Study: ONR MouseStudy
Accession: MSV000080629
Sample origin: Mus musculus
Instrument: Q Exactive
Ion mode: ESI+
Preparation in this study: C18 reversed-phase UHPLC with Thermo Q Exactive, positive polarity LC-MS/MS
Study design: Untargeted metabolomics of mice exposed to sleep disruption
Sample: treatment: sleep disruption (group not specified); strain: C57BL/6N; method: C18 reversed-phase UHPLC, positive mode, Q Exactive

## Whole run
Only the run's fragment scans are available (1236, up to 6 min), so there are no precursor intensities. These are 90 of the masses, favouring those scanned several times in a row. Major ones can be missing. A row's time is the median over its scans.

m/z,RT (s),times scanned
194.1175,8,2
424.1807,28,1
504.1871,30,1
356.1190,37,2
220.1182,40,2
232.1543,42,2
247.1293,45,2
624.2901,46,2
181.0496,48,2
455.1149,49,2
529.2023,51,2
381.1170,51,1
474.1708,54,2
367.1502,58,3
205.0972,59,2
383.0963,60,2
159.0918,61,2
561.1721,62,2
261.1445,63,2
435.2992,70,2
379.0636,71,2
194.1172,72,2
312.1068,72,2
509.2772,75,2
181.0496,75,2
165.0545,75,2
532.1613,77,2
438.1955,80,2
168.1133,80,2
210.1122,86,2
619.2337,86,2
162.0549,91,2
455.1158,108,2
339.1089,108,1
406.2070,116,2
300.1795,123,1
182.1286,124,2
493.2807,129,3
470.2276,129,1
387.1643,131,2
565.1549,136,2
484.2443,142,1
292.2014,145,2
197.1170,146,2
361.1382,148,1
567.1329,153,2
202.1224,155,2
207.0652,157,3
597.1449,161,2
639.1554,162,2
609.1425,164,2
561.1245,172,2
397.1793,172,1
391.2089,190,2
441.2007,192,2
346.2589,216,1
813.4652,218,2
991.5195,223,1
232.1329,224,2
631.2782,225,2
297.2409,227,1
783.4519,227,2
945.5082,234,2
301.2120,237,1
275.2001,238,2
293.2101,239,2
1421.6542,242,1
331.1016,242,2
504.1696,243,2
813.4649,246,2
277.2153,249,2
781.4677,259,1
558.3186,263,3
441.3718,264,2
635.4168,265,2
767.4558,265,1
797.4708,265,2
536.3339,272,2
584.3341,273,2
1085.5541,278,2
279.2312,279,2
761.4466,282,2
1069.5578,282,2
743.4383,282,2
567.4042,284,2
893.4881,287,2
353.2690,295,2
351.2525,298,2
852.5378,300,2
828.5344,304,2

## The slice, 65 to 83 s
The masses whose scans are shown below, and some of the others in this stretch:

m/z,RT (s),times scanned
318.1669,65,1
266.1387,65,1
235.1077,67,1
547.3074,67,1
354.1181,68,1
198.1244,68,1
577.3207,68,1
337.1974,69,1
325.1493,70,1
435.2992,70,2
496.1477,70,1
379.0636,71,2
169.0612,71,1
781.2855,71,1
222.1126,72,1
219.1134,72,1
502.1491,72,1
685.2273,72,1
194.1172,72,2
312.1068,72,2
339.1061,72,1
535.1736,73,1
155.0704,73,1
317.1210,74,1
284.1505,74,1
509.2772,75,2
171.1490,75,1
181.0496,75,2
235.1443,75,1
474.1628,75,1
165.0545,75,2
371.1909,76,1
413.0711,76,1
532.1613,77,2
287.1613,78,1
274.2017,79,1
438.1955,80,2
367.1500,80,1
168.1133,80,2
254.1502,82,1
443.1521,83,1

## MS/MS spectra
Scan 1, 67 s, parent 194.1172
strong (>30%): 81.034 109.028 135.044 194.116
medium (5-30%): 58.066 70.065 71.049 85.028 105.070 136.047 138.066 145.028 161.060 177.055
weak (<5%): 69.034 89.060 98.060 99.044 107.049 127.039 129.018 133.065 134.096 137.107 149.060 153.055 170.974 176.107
Precursor loses C3H9N to 135.044. Candidate ion formulas, none certain: C11H16NO2+ 0.79. Top candidate: [M+H]+ of C11H15NO2. If C11H16NO2+: assigned product ions: 176.107 C11H14NO+, 149.060 C9H9O2+, 135.044 C8H7O2+, 134.096 C9H12N+, 133.065 C9H9O+, 109.028 C6H5O2+, 107.049 C7H7O+, 105.070 C8H9+, 99.044 C5H7O2+, 98.060 C5H8NO+, 85.028 C4H5O2+, 81.034 C5H5O+, 71.049 C4H7O+, 70.065 C4H8N+, 69.034 C4H5O+, 58.066 C3H8N+. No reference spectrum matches.

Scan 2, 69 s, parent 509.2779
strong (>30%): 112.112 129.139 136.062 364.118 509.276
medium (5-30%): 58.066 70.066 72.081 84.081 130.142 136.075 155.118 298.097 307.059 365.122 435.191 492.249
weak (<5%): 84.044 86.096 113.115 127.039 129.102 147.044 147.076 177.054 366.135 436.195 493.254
Likely formula C28H36N4O5 ([M+H]+, ion C28H37N4O5+). A better scan would help confirm this.
Fragment ions: m/z 58.066 C3H8N+ | m/z 70.066 C4H8N+ | m/z 72.081 C4H10N+ | m/z 84.081 C5H10N+ | m/z 86.096 C5H12N+ | m/z 112.112 C7H14N+ | m/z 129.102 C6H13N2O+ | m/z 129.139 C7H17N2+ | m/z 136.075 C8H10NO+ | m/z 155.118 C8H15N2O+ | m/z 307.059 C18H11O5+ | m/z 364.118 C21H18NO5+ | m/z 366.135 C21H20NO5+ | m/z 435.191 C25H27N2O5+ (C3H10N2 lost) | m/z 492.249 C28H34N3O5+ (NH3 lost) | m/z 509.276 C28H37N4O5+ precursor

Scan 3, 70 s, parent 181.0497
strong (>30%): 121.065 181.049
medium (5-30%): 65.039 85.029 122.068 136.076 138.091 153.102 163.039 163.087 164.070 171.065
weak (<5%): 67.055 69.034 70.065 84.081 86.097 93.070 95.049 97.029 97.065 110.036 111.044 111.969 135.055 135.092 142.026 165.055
[M+H-H2O]+ of C9H10O5; best candidate, uncertain: Syringic acid, COc1cc(C(=O)O)cc(OC)c1O.
Candidates for C9H10O5 [M+H-H2O]+, with the chance of each: Syringic acid, COc1cc(C(=O)O)cc(OC)c1O 63% | something else 37%
Fragment ions: m/z 65.039 C5H5+ | m/z 85.029 C4H5O2+ (C5H4O2 lost) | m/z 93.070 C7H9+ (C2O4 lost) | m/z 163.039 C9H7O3+ (H2O lost) | m/z 181.049 C9H9O4+ precursor

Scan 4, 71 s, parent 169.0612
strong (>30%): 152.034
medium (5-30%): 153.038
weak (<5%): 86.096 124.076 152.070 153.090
Likely formula C7H8N2O3 ([M+H]+, ion C7H9N2O3+).
Fragment ions: m/z 152.034 C7H6NO3+ (NH3 lost)

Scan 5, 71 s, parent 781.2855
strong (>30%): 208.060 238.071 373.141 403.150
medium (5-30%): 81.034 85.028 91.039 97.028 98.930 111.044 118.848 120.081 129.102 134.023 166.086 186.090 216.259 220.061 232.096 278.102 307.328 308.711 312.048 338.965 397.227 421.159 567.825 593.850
Small ions: 120.081 C8H10N+, 97.028 C5H5O2+, 91.039 C3H7O3+, 85.028 C4H5O2+, 81.034 C5H5O+. No confident formula. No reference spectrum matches.

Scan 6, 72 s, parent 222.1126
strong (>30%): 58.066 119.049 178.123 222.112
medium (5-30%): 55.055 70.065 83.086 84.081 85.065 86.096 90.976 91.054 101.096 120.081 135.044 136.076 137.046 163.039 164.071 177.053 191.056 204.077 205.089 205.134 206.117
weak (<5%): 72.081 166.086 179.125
Composition C12H16NO3+; not identified further. A better scan would help confirm this.
Fragment ions: m/z 55.055 C4H7+ | m/z 58.066 C3H8N+ | m/z 70.065 C4H8N+ | m/z 72.081 C4H10N+ | m/z 83.086 C6H11+ | m/z 84.081 C5H10N+ | m/z 85.065 C5H9O+ | m/z 86.096 C5H12N+ | m/z 91.054 C7H7+ | m/z 101.096 C6H13O+ | m/z 119.049 C8H7O+ | m/z 120.081 C8H10N+ | m/z 135.044 C8H7O2+ (C4H9NO lost) | m/z 136.076 C8H10NO+ (C4H6O2 lost) | m/z 163.039 C9H7O3+ (C3H9N lost) | m/z 164.071 C9H10NO2+ (C3H6O lost) | m/z 166.086 C9H12NO2+ (C3H4O lost) | m/z 178.123 C11H16NO+ (CO2 lost) | m/z 204.077 C12H12O3+• | m/z 222.112 C12H16NO3+ precursor

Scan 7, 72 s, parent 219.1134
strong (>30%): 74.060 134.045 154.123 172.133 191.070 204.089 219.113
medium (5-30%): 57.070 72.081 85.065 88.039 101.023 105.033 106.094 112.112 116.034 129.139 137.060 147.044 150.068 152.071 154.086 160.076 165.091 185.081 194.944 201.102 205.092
Ion formula probably C12H15N2O2+. A better scan would help confirm this.
Fragment ions: m/z 57.070 C4H9+ | m/z 72.081 C4H10N+ | m/z 74.060 C3H8NO+ | m/z 85.065 C5H9O+ | m/z 88.039 C3H6NO2+ | m/z 105.033 C7H5O+ | m/z 137.060 C8H9O2+ (C4H6N2 lost) | m/z 147.044 C9H7O2+ (C3H8N2 lost) | m/z 150.068 C9H10O2+• | m/z 152.071 C8H10NO2+ (C4H5N lost) | m/z 154.086 C8H12NO2+ (C4H3N lost) | m/z 160.076 C10H10NO+ (C2H5NO lost) | m/z 165.091 C10H13O2+ (C2H2N2 lost) | m/z 201.102 C12H13N2O+ (H2O lost) | m/z 204.089 C11H12N2O2+• | m/z 219.113 C12H15N2O2+ precursor

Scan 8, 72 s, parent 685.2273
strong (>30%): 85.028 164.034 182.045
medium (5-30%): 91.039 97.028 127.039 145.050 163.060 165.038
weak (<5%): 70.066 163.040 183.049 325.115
Small ions: 127.039 C6H7O3+, 91.039 C3H7O3+, 85.028 C4H5O2+. No confident formula. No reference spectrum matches.

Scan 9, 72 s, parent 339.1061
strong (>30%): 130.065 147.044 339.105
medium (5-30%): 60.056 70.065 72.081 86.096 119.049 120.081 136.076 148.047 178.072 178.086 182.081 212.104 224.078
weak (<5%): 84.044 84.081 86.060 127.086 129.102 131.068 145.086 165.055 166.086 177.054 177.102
Small ions: 130.065 C9H8N+, 120.081 C8H10N+, 86.096 C5H12N+, 72.081 C4H10N+, 70.065 C4H8N+. Candidate ion formulas, none certain: C10H20N4O7P+ 0.16. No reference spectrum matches.

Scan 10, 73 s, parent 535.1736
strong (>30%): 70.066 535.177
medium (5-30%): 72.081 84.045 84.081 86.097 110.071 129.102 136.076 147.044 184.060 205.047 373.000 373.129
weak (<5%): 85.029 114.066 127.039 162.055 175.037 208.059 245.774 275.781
Small ions: 129.102 C6H13N2O+, 127.039 C6H7O3+, 114.066 C4H8N3O+, 86.097 C5H12N+, 85.029 C4H5O2+, 84.081 C5H10N+, 84.045 C4H6NO+, 72.081 C4H10N+, 70.066 C4H8N+. No confident formula. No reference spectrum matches.

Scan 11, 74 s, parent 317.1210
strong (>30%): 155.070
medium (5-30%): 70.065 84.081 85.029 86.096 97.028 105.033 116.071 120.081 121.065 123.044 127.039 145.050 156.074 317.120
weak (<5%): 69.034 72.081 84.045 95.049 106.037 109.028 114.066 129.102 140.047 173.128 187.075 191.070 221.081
Small ions: 120.081 C8H10N+, 116.071 C5H10NO2+, 86.096 C5H12N+, 85.029 C4H5O2+, 84.081 C5H10N+, 70.065 C4H8N+. No confident formula. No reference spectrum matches.

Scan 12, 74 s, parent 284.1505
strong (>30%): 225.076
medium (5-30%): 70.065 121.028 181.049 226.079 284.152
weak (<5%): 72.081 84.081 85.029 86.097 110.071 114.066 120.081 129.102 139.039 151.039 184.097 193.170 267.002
Likely formula C14H22NO5 ([M]+, ion C14H22NO5+).
Candidates for C14H22NO5 [M]+, with the chance of each: COc1cc(C(=O)OCC[N+](C)(C)C)cc(OC)c1O (in silico) 15% | something else 85%
Fragment ions: m/z 70.065 C4H8N+ | m/z 121.028 C7H5O2+ | m/z 151.039 C8H7O3+ | m/z 181.049 C9H9O4+ | m/z 225.076 C11H13O5+ (C3H9N lost) | m/z 284.152 C14H22NO5+ precursor

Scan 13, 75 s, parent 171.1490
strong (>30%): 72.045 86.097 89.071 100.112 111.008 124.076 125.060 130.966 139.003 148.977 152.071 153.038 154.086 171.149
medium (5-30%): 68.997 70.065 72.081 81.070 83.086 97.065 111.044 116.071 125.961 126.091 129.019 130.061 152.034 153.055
Composition C9H19N2O+; not identified further. A better scan would help confirm this. Some main peaks are unassigned, so the spectrum may be mixed.

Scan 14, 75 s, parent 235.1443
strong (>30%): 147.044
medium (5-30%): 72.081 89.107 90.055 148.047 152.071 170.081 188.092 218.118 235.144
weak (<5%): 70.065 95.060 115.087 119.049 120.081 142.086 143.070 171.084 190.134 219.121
[M+H]+ of C13H18N2O2, probably Coumaroyl putrescin, NCCCCNC(=O)C=Cc1ccc(O)cc1. Class: Cinnamic acids and derivatives.
Candidates for C13H18N2O2 [M+H]+, with the chance of each: Coumaroyl putrescin, NCCCCNC(=O)C=Cc1ccc(O)cc1 84% | something else 16%
Fragment ions: m/z 72.081 C4H10N+ | m/z 89.107 C4H13N2+ | m/z 90.055 C3H8NO2+ | m/z 147.044 C9H7O2+ coumaroyl acylium | m/z 152.071 C8H10NO2+ (C5H9N lost) | m/z 218.118 C13H16NO2+ (NH3 lost) | m/z 235.144 C13H19N2O2+ precursor

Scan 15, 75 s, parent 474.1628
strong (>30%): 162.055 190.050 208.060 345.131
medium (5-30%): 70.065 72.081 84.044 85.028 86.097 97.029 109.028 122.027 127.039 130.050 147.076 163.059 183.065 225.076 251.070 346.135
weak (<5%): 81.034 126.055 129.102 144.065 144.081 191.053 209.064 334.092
Small ions: 147.076 C5H11N2O3+, 130.050 C5H8NO3+, 97.029 C5H5O2+, 86.097 C5H12N+, 85.028 C4H5O2+, 84.044 C4H6NO+, 72.081 C4H10N+, 70.065 C4H8N+. No confident formula. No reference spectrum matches.

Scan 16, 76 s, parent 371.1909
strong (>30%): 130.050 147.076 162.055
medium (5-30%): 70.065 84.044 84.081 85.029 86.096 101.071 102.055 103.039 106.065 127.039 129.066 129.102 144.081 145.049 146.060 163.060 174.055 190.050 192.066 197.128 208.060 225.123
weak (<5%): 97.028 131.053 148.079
Likely formula C16H26N4O6 ([M+H]+, ion C16H27N4O6+). A better scan would help confirm this.
Fragment ions: m/z 70.065 C4H8N+ | m/z 84.044 C4H6NO+ | m/z 84.081 C5H10N+ | m/z 85.029 C4H5O2+ | m/z 86.096 C5H12N+ | m/z 97.028 C5H5O2+ | m/z 101.071 C4H9N2O+ | m/z 102.055 C4H8NO2+ | m/z 103.039 C4H7O3+ | m/z 106.065 C7H8N+ | m/z 127.039 C6H7O3+ | m/z 129.066 C5H9N2O2+ | m/z 129.102 C6H13N2O+ | m/z 130.050 C5H8NO3+ | m/z 144.081 C10H10N+ | m/z 145.049 C6H9O4+ | m/z 146.060 C9H8NO+ | m/z 147.076 C5H11N2O3+ | m/z 162.055 C9H8NO2+ | m/z 174.055 C10H8NO2+ | m/z 190.050 C10H8NO3+ | m/z 192.066 C10H10NO3+ | m/z 197.128 C10H17N2O2+ | m/z 208.060 C10H10NO4+ | m/z 225.123 C11H17N2O3+

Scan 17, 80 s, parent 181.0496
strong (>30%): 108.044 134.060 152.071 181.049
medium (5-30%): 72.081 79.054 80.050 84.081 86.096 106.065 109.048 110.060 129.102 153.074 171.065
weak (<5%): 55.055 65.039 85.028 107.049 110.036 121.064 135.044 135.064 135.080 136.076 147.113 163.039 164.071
Small ions: 79.054 C6H7+. No confident formula. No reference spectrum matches.

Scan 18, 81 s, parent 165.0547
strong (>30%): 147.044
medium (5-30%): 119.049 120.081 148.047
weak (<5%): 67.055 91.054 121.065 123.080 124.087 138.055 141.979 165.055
Precursor loses H2O to 147.044, CH2O2 to 119.049. Candidate ion formulas, none certain: C9H9O3+ 0.94. Top candidate: [M+H]+ of C9H8O3. If C9H9O3+: fragments: 147.044 C9H7O2+, 119.049 C8H7O+. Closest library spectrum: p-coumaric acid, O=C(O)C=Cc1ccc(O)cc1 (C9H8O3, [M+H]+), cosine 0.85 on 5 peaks; too weak to name it.

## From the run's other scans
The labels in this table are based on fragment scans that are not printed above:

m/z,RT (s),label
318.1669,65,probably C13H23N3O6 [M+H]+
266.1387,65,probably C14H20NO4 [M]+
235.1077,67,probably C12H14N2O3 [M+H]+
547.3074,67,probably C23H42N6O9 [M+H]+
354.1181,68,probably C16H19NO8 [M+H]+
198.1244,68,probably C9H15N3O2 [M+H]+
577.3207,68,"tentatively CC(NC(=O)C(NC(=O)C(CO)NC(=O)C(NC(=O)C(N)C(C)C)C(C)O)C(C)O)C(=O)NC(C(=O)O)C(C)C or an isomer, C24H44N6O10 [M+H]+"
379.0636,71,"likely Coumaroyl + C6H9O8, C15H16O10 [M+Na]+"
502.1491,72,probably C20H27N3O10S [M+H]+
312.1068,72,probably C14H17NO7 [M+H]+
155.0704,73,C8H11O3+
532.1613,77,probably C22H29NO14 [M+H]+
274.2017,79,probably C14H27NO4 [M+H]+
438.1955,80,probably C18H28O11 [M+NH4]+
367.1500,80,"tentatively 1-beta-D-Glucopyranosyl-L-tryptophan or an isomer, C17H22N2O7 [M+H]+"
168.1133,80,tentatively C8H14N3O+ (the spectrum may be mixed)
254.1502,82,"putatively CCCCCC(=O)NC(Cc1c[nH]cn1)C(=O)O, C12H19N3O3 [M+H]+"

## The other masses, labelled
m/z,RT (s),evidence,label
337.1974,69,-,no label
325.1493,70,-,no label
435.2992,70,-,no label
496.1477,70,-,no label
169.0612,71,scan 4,probably C7H8N2O3 [M+H]+
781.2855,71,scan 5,no label
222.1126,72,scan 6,probably C12H16NO3+
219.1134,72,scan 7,tentatively C12H15N2O2+
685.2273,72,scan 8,no label
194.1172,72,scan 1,no label
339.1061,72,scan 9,no label
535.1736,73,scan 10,no label
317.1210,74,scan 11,no label
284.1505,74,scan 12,probably C14H22NO5 [M]+
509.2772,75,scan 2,probably C28H36N4O5 [M+H]+
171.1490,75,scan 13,probably C9H19N2O+ (the spectrum may be mixed)
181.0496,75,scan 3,"tentatively Syringic acid, C9H10O5 [M+H-H2O]+"
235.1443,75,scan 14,"likely Coumaroyl putrescin, C13H18N2O2 [M+H]+"
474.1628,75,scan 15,no label
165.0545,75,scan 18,no label
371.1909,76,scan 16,probably C16H26N4O6 [M+H]+
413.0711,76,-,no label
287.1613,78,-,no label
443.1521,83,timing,probably [M+Na]+ of the molecule that gives 438.1955 (C18H28O11)

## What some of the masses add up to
- At 80 s, 2 masses probably come from one molecule, C18H28O11: 438.1955 [M+NH4]+ and 443.1521 [M+Na]+.